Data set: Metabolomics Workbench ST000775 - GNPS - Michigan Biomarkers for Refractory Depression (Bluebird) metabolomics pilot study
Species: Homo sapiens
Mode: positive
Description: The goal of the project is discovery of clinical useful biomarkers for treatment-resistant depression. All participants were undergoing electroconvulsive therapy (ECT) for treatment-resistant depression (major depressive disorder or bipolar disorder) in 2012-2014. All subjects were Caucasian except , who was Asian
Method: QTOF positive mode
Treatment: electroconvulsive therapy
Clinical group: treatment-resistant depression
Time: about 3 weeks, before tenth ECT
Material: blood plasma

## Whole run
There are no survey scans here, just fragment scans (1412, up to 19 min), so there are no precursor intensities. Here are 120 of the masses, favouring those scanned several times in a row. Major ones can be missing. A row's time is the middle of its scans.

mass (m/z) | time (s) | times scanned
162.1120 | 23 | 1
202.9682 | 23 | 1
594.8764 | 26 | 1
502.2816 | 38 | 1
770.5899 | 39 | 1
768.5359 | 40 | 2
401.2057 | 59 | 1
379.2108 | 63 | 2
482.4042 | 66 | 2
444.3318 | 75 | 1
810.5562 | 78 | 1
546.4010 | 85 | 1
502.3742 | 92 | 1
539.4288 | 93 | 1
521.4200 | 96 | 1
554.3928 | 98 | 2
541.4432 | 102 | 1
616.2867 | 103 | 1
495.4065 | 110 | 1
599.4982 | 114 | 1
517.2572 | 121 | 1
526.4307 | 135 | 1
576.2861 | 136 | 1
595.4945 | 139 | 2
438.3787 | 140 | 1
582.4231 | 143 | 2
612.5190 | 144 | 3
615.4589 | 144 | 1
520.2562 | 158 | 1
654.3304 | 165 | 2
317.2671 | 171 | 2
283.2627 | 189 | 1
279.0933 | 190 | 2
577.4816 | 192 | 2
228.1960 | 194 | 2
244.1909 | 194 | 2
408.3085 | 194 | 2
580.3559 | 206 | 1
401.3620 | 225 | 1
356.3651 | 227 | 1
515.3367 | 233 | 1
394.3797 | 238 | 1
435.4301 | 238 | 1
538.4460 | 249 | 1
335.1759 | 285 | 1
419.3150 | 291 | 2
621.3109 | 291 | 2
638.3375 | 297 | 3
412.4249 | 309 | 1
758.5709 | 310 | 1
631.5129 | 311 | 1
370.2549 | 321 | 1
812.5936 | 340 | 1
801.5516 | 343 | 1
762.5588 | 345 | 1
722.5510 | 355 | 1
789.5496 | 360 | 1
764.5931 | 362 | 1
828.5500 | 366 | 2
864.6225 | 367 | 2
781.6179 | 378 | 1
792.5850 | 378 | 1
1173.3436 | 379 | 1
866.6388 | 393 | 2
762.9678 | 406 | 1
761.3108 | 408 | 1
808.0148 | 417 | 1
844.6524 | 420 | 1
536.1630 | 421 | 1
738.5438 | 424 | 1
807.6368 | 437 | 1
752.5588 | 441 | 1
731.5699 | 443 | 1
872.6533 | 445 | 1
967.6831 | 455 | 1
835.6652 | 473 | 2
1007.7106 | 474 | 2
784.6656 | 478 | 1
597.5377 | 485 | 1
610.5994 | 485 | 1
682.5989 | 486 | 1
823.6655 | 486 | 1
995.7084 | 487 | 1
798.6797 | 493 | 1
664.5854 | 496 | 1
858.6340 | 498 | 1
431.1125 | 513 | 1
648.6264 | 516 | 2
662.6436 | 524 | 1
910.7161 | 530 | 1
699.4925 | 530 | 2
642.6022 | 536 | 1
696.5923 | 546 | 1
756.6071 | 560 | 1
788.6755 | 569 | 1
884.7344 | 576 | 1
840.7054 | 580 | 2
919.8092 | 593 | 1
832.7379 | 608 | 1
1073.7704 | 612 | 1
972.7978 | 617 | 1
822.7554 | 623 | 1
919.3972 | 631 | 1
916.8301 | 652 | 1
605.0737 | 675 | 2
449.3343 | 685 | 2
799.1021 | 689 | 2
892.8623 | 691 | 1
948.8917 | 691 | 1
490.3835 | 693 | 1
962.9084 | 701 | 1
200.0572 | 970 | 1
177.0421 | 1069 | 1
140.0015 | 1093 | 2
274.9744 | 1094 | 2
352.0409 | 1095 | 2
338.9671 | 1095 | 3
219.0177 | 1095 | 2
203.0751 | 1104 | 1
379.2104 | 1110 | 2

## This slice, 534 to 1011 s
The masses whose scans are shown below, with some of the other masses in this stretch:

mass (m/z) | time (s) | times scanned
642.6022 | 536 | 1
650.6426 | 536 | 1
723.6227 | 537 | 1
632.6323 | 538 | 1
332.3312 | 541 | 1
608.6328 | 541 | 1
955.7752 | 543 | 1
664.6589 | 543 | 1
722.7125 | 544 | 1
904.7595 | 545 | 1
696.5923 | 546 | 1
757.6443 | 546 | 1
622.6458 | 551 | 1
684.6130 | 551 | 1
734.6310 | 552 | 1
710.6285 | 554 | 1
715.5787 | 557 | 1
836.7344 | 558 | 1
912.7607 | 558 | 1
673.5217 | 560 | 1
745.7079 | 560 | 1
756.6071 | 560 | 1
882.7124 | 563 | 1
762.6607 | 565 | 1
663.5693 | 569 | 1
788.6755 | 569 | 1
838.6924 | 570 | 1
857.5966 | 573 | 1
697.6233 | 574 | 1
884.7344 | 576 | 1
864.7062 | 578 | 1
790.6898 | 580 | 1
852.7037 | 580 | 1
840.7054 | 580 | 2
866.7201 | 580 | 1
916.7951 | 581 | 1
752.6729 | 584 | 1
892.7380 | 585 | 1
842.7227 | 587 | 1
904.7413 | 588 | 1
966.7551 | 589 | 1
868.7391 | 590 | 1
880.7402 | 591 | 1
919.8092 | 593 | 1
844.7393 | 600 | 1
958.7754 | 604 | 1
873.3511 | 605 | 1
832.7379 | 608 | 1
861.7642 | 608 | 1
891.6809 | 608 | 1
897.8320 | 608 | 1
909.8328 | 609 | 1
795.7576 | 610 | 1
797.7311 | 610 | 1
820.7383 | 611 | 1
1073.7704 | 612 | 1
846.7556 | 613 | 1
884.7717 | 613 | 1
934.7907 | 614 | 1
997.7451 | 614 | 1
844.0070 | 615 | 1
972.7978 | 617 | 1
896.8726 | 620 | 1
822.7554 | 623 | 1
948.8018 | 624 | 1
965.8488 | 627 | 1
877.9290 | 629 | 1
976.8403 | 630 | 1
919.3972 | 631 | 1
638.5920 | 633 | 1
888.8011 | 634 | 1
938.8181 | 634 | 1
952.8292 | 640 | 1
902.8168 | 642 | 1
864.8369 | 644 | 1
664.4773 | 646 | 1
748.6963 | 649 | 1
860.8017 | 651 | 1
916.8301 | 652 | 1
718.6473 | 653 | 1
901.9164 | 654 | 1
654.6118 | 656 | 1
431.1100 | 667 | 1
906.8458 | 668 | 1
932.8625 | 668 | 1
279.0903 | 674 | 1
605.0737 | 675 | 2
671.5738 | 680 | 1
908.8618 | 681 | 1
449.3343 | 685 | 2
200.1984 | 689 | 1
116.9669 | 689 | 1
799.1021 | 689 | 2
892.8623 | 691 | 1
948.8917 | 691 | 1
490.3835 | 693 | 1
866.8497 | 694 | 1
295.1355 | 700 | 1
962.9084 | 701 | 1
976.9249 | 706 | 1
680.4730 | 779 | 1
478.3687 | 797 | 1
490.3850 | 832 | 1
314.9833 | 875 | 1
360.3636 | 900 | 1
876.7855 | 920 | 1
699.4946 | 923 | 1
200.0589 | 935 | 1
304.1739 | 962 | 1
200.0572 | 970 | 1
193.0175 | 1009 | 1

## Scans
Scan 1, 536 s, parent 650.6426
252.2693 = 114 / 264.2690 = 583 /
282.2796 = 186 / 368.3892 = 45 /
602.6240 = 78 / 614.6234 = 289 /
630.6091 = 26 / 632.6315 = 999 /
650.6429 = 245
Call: Cer 18:1;O2/24:0, C42H83NO3, [M+H]+; ceramide by its class-specific fragments. Double-bond positions are not determined.
Peak formulas, by exact mass:
- m/z 650.6429 C42H84NO3+ precursor
- m/z 632.6315 C42H82NO2+ loss of H2O
- m/z 614.6234 C42H80NO+ loss of 2 H2O
- m/z 602.6240 C41H80NO+ loss of CH4O2
- m/z 368.3892 C24H50NO+
- m/z 282.2796 C18H36NO+
- m/z 264.2690 C18H34N+
- m/z 252.2693 C17H34N+

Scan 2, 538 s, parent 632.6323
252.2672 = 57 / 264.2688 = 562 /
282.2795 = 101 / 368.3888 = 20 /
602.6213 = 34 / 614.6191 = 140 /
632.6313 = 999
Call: Elutes with scan 1, and the two masses fit one molecule, C42H83NO3, as [M+H]+ there and [M+H-H2O]+ here. The ion is then C42H82NO2+.
Peak formulas, by exact mass:
- m/z 632.6313 C42H82NO2+ precursor
- m/z 602.6213 C41H80NO+ loss of CH2O
- m/z 282.2795 C18H36NO+
- m/z 264.2688 C18H34N+

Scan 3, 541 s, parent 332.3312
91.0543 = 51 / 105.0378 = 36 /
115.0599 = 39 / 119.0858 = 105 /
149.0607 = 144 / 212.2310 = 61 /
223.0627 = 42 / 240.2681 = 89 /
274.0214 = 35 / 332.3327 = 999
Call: Best ion formula, uncertain: C23H42N+.

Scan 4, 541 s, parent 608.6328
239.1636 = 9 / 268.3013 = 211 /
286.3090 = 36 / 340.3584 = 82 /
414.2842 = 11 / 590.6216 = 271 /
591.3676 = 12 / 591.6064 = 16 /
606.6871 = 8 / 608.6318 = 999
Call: Likely formula C40H81NO2 ([M+H]+, ion C40H82NO2+). (p = 0.99). Likely class: Fatty Acyls.
Peak formulas, by exact mass:
- m/z 608.6318 C40H82NO2+ precursor
- m/z 591.6064 C40H79O2+ loss of NH3
- m/z 590.6216 C40H80NO+ loss of H2O
- m/z 340.3584 C22H46NO+
- m/z 268.3013 C18H38N+

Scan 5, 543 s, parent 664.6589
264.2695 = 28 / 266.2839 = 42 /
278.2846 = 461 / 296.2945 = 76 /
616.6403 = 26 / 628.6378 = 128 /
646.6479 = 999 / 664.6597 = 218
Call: Ion formula C43H86NO3+; adduct and structure open. (p = 1.00). Likely class: Sphingolipids.
Peak formulas, by exact mass:
- m/z 664.6597 C43H86NO3+ precursor
- m/z 646.6479 C43H84NO2+ loss of H2O
- m/z 628.6378 C43H82NO+ loss of 2 H2O
- m/z 296.2945 C19H38NO+
- m/z 278.2846 C19H36N+
- m/z 266.2839 C18H36N+

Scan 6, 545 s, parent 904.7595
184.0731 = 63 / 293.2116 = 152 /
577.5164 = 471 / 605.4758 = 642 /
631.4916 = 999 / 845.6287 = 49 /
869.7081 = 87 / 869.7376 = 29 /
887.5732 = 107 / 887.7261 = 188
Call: Level 3: C55H98O8 | [M+NH4]+ | TG 52:4;O2 or isomer. Compound class: triacylglycerol.
Peak formulas, by exact mass:
- m/z 631.4916 C39H67O6+
- m/z 605.4758 C37H65O6+
- m/z 577.5164 C37H69O4+
- m/z 293.2116 C18H29O3+

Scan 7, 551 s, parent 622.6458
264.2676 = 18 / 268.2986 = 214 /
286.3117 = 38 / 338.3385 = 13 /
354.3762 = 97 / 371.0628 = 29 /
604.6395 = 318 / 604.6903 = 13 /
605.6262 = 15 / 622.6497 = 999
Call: Likely formula C41H83NO2 ([M+H]+, ion C41H84NO2+). (p = 0.96). Likely class: Fatty Acyls.
Peak formulas, by exact mass:
- m/z 622.6497 C41H84NO2+ precursor
- m/z 605.6262 C41H81O2+ loss of NH3
- m/z 604.6395 C41H82NO+ loss of H2O
- m/z 354.3762 C23H48NO+
- m/z 286.3117 C18H40NO+
- m/z 268.2986 C18H38N+
- m/z 264.2676 C18H34N+
Candidates for C41H83NO2 [M+H]+, with the chance of each:
- CCCCCCCCCCCCCCCCCCCCCCC(=O)NC(C)C(O)CCCCCCCCCCCCCCC (in silico) 0.19
- not listed 0.81

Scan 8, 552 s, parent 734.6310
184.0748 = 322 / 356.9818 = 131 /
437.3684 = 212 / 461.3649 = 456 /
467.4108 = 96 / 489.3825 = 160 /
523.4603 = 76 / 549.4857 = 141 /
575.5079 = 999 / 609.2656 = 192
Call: [M+NH4]+ of TG 42:3, C45H80O6 (rule-based lipid annotation).
Peak formulas, by exact mass:
- m/z 575.5079 C37H67O4+ loss of C8H17NO2
- m/z 549.4857 C35H65O4+ loss of C10H19NO2
- m/z 467.4108 C29H55O4+
- m/z 461.3649 C29H49O4+

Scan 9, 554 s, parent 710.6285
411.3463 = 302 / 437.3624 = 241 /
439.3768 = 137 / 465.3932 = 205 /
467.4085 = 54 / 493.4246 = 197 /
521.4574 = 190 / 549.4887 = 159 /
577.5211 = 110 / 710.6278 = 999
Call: Level 3: TG 40:1 | C43H80O6 | [M+NH4]+. Only the total of carbons and double bonds is known.
Peak formulas, by exact mass:
- m/z 710.6278 C43H84NO6+ precursor
- m/z 577.5211 C37H69O4+ loss of C6H15NO2
- m/z 549.4887 C35H65O4+ loss of C8H19NO2
- m/z 521.4574 C33H61O4+ loss of C10H23NO2
- m/z 493.4246 C31H57O4+
- m/z 467.4085 C29H55O4+
- m/z 465.3932 C29H53O4+
- m/z 439.3768 C27H51O4+
- m/z 437.3624 C27H49O4+
- m/z 411.3463 C25H47O4+

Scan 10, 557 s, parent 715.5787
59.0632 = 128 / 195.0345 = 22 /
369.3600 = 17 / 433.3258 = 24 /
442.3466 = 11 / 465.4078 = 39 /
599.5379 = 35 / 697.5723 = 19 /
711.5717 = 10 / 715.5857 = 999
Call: Appears at about the same time as scan 9, and together they fit one molecule, C43H80O6, as [M+NH4]+ there and [M+Na]+ here. The ion is then C43H80NaO6+.

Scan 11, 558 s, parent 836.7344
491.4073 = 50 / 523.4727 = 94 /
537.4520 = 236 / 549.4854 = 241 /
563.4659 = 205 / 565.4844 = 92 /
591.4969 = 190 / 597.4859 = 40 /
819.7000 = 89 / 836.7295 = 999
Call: Ion formula C51H98NO7+; adduct and structure open. (p = 0.99). Likely class: Glycerolipids.
Peak formulas, by exact mass:
- m/z 836.7295 C51H98NO7+ precursor
- m/z 591.4969 C37H67O5+
- m/z 565.4844 C35H65O5+
- m/z 563.4659 C35H63O5+
- m/z 549.4854 C35H65O4+
- m/z 537.4520 C33H61O5+
- m/z 523.4727 C33H63O4+
- m/z 491.4073 C31H55O4+

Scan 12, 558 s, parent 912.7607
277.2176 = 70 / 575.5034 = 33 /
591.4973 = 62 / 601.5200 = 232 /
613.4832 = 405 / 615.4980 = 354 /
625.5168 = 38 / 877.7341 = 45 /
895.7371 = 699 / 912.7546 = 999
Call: C57H98O7, [M+NH4]+: TG 54:6;O or an isomer (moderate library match). Sum composition; the individual chains are not resolved. (triacylglycerol).
Peak formulas, by exact mass:
- m/z 895.7371 C57H99O7+ loss of NH3
- m/z 877.7341 C57H97O6+ loss of H2O + NH3
- m/z 615.4980 C39H67O5+
- m/z 613.4832 C39H65O5+
- m/z 601.5200 C39H69O4+
- m/z 277.2176 C18H29O2+

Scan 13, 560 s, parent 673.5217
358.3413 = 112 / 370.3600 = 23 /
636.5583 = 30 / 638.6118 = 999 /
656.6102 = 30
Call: Likely inorganic or metal-containing ion. (p = 0.80)

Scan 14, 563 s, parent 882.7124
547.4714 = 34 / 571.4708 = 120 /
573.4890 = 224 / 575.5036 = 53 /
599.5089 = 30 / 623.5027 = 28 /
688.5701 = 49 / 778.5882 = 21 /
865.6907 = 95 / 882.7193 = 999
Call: Likely formula C55H92O7 ([M+NH4]+, ion C55H96NO7+). (p = 0.74). Likely class: Glycerolipids.
Peak formulas, by exact mass:
- m/z 882.7193 C55H96NO7+ precursor
- m/z 865.6907 C55H93O7+ loss of NH3
- m/z 623.5027 C41H67O4+
- m/z 599.5089 C39H67O4+
- m/z 575.5036 C37H67O4+
- m/z 573.4890 C37H65O4+
- m/z 571.4708 C37H63O4+
- m/z 547.4714 C35H63O4+

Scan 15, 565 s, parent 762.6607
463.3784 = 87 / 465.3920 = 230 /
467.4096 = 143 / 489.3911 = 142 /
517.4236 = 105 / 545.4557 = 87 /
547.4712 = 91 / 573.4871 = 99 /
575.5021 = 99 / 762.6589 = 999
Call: Lipid: TG 44:3 (C47H84O6, [M+NH4]+). Sum composition; the individual chains are not resolved.
Peak formulas, by exact mass:
- m/z 762.6589 C47H88NO6+ precursor
- m/z 575.5021 C37H67O4+ loss of C10H21NO2
- m/z 573.4871 C37H65O4+ loss of C10H23NO2
- m/z 547.4712 C35H63O4+
- m/z 545.4557 C35H61O4+
- m/z 517.4236 C33H57O4+
- m/z 467.4096 C29H55O4+
- m/z 465.3920 C29H53O4+
- m/z 463.3784 C29H51O4+

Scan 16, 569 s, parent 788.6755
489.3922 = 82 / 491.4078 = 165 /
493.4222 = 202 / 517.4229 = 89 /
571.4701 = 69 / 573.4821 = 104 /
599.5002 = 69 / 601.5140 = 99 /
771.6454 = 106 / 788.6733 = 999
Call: Ion formula C49H90NO6+; adduct and structure open.

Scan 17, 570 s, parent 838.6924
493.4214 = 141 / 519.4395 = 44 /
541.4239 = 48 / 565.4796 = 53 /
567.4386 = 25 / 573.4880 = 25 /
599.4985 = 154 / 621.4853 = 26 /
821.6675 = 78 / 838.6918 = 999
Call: [M+NH4]+ of TG 50:7, C53H88O6 (rule-based lipid annotation).
Peak formulas, by exact mass:
- m/z 838.6918 C53H92NO6+ precursor
- m/z 821.6675 C53H89O6+ loss of NH3
- m/z 621.4853 C41H65O4+
- m/z 573.4880 C37H65O4+
- m/z 567.4386 C37H59O4+
- m/z 541.4239 C35H57O4+
- m/z 519.4395 C33H59O4+

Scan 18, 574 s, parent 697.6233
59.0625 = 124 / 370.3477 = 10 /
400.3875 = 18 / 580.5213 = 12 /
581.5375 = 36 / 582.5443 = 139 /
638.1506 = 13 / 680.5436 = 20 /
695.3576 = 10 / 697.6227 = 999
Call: Likely inorganic or metal-containing ion. (p = 0.80)

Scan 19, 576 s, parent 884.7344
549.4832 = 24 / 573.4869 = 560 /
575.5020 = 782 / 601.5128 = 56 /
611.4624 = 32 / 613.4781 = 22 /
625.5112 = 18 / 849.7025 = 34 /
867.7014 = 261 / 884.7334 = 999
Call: Ion formula C55H98NO7+; adduct and structure open. (p = 0.99). Likely class: Glycerolipids.
Peak formulas, by exact mass:
- m/z 884.7334 C55H98NO7+ precursor
- m/z 849.7025 C55H93O6+ loss of H2O + NH3
- m/z 575.5020 C37H67O4+
- m/z 573.4869 C37H65O4+

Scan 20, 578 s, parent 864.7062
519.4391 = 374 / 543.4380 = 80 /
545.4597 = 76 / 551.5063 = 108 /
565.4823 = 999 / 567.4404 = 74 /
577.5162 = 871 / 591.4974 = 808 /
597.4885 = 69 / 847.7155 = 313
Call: Best ion formula, uncertain: C55H94NO6+.
Peak formulas, by exact mass:
- m/z 597.4885 C39H65O4+
- m/z 591.4974 C37H67O5+
- m/z 567.4404 C37H59O4+
- m/z 565.4823 C35H65O5+
- m/z 551.5063 C35H67O4+
- m/z 545.4597 C35H61O4+
- m/z 519.4391 C33H59O4+

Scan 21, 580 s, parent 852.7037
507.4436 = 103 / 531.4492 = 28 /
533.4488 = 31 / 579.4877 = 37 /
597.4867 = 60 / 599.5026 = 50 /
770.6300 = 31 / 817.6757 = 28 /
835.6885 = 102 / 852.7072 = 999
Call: Best ion formula, uncertain: C54H94NO6+. (p = 0.79). Likely class: Glycerolipids.
Peak formulas, by exact mass:
- m/z 852.7072 C54H94NO6+ precursor
- m/z 835.6885 C54H91O6+ loss of NH3
- m/z 817.6757 C54H89O5+ loss of H2O + NH3
- m/z 770.6300 C48H84NO6+ loss of C6H10
- m/z 599.5026 C39H67O4+
- m/z 597.4867 C39H65O4+
- m/z 507.4436 C32H59O4+

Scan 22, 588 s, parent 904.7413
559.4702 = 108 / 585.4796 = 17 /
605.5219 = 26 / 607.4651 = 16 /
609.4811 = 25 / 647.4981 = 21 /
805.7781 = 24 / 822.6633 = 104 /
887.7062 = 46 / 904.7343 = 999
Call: Best ion formula, uncertain: C58H98NO6+. (p = 0.83). Likely class: Glycerolipids.
Peak formulas, by exact mass:
- m/z 904.7343 C58H98NO6+ precursor
- m/z 822.6633 C52H88NO6+ loss of C6H10
- m/z 559.4702 C36H63O4+

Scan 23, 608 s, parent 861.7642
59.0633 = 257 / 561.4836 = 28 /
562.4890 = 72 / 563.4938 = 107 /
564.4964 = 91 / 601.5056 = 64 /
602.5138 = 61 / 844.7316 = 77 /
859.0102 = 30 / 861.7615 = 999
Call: Best ion formula, uncertain: C53H101N2O6+. This ion alone may not settle the call. (p = 0.51).
Peak formulas, by exact mass:
- m/z 861.7615 C53H101N2O6+ precursor
- m/z 602.5138 C38H68NO4+
- m/z 564.4964 C35H66NO4+
- m/z 562.4890 C35H64NO4+
- m/z 561.4836 C31H65N2O6+

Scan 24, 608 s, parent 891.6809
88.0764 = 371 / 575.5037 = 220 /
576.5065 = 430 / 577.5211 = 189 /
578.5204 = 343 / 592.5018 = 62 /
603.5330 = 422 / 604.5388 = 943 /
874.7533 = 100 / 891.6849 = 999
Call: Best ion formula, uncertain: C55H96KO6+.
Peak formulas, by exact mass:
- m/z 891.6849 C55H96KO6+ precursor
- m/z 577.5211 C37H69O4+
- m/z 575.5037 C37H67O4+

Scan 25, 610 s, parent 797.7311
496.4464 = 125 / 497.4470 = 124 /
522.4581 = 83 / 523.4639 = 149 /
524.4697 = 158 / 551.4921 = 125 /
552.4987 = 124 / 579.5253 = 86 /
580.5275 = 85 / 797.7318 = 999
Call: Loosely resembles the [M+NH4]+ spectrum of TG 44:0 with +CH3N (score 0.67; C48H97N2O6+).

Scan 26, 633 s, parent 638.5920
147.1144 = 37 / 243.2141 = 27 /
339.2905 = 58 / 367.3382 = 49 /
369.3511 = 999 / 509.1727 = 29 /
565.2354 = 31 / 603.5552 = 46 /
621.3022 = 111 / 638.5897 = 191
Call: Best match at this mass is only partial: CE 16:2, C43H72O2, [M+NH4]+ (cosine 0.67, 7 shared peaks).

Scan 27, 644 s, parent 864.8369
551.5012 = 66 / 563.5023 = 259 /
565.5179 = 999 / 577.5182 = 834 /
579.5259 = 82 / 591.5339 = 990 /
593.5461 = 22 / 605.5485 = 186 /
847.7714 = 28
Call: Best ion formula, uncertain: C55H110NO5+.

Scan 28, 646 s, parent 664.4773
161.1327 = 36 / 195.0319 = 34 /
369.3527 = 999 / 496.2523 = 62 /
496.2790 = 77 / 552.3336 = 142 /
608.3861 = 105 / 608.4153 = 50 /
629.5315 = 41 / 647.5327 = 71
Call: Candidate ion formulas, none certain: C38H66NO8+, score 0.11.

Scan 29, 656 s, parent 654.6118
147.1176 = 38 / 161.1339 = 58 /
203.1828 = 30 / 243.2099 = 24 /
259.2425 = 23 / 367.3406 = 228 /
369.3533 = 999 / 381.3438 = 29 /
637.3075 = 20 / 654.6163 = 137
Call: By mass alone: 161.1339 C12H17+. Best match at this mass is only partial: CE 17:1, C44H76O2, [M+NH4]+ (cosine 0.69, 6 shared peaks).

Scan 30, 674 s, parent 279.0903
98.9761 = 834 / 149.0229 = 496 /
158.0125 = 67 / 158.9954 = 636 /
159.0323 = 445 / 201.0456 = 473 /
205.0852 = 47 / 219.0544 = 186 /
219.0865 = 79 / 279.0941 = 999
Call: Likely metal adduct ion. (p = 0.56)

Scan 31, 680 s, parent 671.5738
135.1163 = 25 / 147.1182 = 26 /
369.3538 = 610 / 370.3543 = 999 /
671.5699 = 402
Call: Best ion formula, uncertain: C45H76NaO2+.

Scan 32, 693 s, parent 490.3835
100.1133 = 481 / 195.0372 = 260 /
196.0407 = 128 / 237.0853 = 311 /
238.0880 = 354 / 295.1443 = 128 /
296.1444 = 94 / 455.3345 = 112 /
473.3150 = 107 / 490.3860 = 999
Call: By mass alone: 100.1133 C6H14N+.

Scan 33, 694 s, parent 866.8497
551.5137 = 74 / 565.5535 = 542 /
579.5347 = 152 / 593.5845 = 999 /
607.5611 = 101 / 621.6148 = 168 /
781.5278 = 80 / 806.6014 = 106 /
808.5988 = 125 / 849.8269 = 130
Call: Neutral losses: NH3 to 849.8269. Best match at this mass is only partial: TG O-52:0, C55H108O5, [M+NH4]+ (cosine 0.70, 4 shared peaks).

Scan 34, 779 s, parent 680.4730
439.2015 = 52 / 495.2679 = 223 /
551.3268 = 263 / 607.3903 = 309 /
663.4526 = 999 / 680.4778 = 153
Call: [M+NH4]+ of C42H63O4P; probably Tris(2,4-di-tert-butylphenyl)phosphate, CC(C)(C)c1ccc(OP(=O)(Oc2ccc(C(C)(C)C)cc2C(C)(C)C)Oc2ccc(C(C)(C)C)cc2C(C)(C)C)c(C(C)(C)C)c1 or a near isomer. (p = 0.78). Likely class: Organic phosphoric acids and derivatives.
Peak formulas, by exact mass:
- m/z 680.4778 C42H67NO4P+ precursor
- m/z 663.4526 C42H64O4P+ loss of NH3
- m/z 607.3903 C38H56O4P+ loss of C4H11N
- m/z 551.3268 C34H48O4P+ loss of C8H19N
- m/z 495.2679 C30H40O4P+ loss of C12H27N
- m/z 439.2015 C26H32O4P+
Candidates for C42H63O4P [M+NH4]+, with the chance of each:
- Tris(2,4-di-tert-butylphenyl)phosphate, CC(C)(C)c1ccc(OP(=O)(Oc2ccc(C(C)(C)C)cc2C(C)(C)C)Oc2ccc(C(C)(C)C)cc2C(C)(C)C)c(C(C)(C)C)c1 0.36
- tris(3,5-ditert-butylphenyl) phosphate, CC(C)(C)c1cc(OP(=O)(Oc2cc(C(C)(C)C)cc(C(C)(C)C)c2)Oc2cc(C(C)(C)C)cc(C(C)(C)C)c2)cc(C(C)(C)C)c1 0.04
- not listed 0.60

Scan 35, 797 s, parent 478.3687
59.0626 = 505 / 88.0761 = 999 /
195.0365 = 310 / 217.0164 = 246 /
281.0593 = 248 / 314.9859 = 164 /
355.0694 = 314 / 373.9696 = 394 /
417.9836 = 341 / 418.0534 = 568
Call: By mass alone: 88.0761 C4H10NO+.

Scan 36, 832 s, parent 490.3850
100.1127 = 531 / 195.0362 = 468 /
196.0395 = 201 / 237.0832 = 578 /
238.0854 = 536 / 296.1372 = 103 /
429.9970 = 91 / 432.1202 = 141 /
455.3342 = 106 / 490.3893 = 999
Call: By mass alone: 100.1127 C6H14N+.

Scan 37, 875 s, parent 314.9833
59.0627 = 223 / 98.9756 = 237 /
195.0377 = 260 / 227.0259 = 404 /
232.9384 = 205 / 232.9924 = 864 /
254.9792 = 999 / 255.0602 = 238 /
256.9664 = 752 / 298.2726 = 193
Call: Candidate ion formulas, none certain: C10H7F3KN2O2S+, score 0.49.

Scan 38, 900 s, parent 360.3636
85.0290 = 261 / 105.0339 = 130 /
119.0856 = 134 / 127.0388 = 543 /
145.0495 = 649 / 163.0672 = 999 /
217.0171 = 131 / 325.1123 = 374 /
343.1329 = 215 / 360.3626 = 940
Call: By mass alone: 119.0856 C9H11+, 85.0290 C4H5O2+.

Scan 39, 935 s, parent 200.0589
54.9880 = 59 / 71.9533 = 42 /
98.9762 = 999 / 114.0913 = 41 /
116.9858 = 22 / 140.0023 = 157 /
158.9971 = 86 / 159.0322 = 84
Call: Probably not a sample metabolite as such: calcium adduct ion, CaC7H14NO3+. (p = 0.58)

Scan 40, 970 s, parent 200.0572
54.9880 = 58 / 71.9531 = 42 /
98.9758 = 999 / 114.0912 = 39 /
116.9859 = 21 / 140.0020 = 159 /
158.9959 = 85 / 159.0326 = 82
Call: Probably not a sample metabolite as such: calcium adduct ion, CaC7H14NO3+. (p = 0.58)

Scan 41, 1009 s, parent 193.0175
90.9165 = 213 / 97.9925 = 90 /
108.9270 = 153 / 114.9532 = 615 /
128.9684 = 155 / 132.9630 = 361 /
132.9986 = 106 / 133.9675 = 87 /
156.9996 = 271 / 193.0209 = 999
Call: Likely inorganic or metal-containing ion. (p = 0.80)

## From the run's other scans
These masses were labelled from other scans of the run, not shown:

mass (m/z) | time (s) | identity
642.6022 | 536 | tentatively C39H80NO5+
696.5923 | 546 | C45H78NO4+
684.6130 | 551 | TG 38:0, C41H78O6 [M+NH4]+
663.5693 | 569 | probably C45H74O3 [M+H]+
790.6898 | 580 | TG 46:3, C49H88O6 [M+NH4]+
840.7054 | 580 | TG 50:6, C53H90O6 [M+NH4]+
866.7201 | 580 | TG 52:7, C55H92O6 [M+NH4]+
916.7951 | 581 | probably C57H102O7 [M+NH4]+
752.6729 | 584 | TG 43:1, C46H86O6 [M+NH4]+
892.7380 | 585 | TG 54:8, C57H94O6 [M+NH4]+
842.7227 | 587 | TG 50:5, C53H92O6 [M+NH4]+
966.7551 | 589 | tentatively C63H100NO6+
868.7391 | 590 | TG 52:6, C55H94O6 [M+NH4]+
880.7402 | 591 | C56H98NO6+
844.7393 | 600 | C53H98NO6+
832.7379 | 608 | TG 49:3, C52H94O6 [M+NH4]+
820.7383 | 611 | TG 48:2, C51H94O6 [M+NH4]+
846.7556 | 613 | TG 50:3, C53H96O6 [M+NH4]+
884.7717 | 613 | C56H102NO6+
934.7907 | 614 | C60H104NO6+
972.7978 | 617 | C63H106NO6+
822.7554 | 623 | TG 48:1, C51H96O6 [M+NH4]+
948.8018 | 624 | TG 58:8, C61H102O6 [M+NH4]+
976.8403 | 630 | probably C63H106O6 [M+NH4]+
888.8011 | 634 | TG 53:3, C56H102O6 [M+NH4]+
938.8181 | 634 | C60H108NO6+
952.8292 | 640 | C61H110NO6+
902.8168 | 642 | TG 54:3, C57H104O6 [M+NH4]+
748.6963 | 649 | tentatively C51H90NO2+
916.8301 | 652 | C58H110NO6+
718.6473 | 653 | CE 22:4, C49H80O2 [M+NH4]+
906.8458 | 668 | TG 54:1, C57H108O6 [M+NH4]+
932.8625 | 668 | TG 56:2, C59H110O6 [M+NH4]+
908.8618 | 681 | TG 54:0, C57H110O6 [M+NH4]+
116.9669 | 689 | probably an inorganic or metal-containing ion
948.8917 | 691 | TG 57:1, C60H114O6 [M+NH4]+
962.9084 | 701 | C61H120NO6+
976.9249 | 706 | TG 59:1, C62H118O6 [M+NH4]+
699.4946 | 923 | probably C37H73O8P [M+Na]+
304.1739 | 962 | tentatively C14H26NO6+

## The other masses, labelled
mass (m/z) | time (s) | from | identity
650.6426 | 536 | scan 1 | Cer 18:1;O2/24:0, C42H83NO3 [M+H]+
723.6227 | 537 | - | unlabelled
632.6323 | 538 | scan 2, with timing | probably [M+H-H2O]+ of the molecule that gives 650.6426 (Cer 18:1;O2/24:0)
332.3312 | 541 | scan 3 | tentatively C23H42N+
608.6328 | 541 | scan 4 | probably C40H81NO2 [M+H]+
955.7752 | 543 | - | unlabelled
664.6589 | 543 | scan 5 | C43H86NO3+
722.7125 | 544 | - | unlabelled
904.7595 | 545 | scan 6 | tentatively TG 52:4;O2 or an isomer, C55H98O8 [M+NH4]+
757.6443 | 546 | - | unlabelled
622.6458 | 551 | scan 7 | probably C41H83NO2 [M+H]+
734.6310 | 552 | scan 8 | TG 42:3, C45H80O6 [M+NH4]+
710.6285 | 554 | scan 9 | TG 40:1, C43H80O6 [M+NH4]+
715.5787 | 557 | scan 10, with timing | probably [M+Na]+ of the molecule that gives 710.6285 (TG 40:1)
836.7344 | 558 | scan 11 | C51H98NO7+
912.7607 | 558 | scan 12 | tentatively TG 54:6;O or an isomer, C57H98O7 [M+NH4]+
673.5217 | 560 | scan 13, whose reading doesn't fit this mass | unlabelled
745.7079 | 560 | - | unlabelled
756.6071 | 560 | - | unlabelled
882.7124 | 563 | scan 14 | probably C55H92O7 [M+NH4]+
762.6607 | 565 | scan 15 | TG 44:3, C47H84O6 [M+NH4]+
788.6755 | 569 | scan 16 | probably C49H90NO6+
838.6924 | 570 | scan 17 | TG 50:7, C53H88O6 [M+NH4]+
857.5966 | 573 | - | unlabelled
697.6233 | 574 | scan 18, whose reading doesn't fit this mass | unlabelled
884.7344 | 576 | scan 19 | C55H98NO7+
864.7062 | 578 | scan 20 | tentatively C55H94NO6+
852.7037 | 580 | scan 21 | tentatively C54H94NO6+
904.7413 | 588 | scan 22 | tentatively C58H98NO6+
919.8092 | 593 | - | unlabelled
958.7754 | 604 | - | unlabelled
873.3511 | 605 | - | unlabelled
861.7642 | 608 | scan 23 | tentatively C53H101N2O6+
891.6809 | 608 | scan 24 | tentatively C55H96KO6+
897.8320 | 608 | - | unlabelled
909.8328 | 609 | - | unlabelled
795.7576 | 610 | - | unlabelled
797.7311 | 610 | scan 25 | unlabelled
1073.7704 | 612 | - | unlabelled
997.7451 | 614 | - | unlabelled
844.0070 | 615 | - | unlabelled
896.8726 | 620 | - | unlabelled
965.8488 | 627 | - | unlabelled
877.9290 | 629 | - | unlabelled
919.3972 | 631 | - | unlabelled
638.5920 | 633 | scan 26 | unlabelled
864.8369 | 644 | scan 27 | tentatively C55H110NO5+
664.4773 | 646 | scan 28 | unlabelled
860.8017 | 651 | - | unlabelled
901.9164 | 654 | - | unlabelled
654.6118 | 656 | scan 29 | unlabelled
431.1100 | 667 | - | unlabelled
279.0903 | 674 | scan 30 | probably a metal adduct ion
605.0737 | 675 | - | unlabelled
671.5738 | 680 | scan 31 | tentatively C45H76NaO2+
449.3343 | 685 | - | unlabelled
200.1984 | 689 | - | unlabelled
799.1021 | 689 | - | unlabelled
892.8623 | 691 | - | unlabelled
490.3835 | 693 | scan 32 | unlabelled
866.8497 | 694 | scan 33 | unlabelled
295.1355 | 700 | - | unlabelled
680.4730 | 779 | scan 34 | likely Tris(2,4-di-tert-butylphenyl)phosphate or an isomer, C42H63O4P [M+NH4]+, usually a lab contaminant
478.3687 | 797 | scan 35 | unlabelled
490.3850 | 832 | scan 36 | unlabelled
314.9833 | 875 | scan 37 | unlabelled
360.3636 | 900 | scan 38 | unlabelled
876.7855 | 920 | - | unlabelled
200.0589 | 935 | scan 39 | probably a calcium adduct ion
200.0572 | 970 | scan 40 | probably a calcium adduct ion
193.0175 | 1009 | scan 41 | probably an inorganic or metal-containing ion

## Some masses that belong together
- At 536 s, 2 masses probably come from one molecule, Cer 18:1;O2/24:0 (C42H83NO3): 650.6426 [M+H]+ and 632.6323 [M+H-H2O]+.
- At 554 s, 2 masses probably come from one molecule, TG 40:1 (C43H80O6): 710.6285 [M+NH4]+ and 715.5787 [M+Na]+.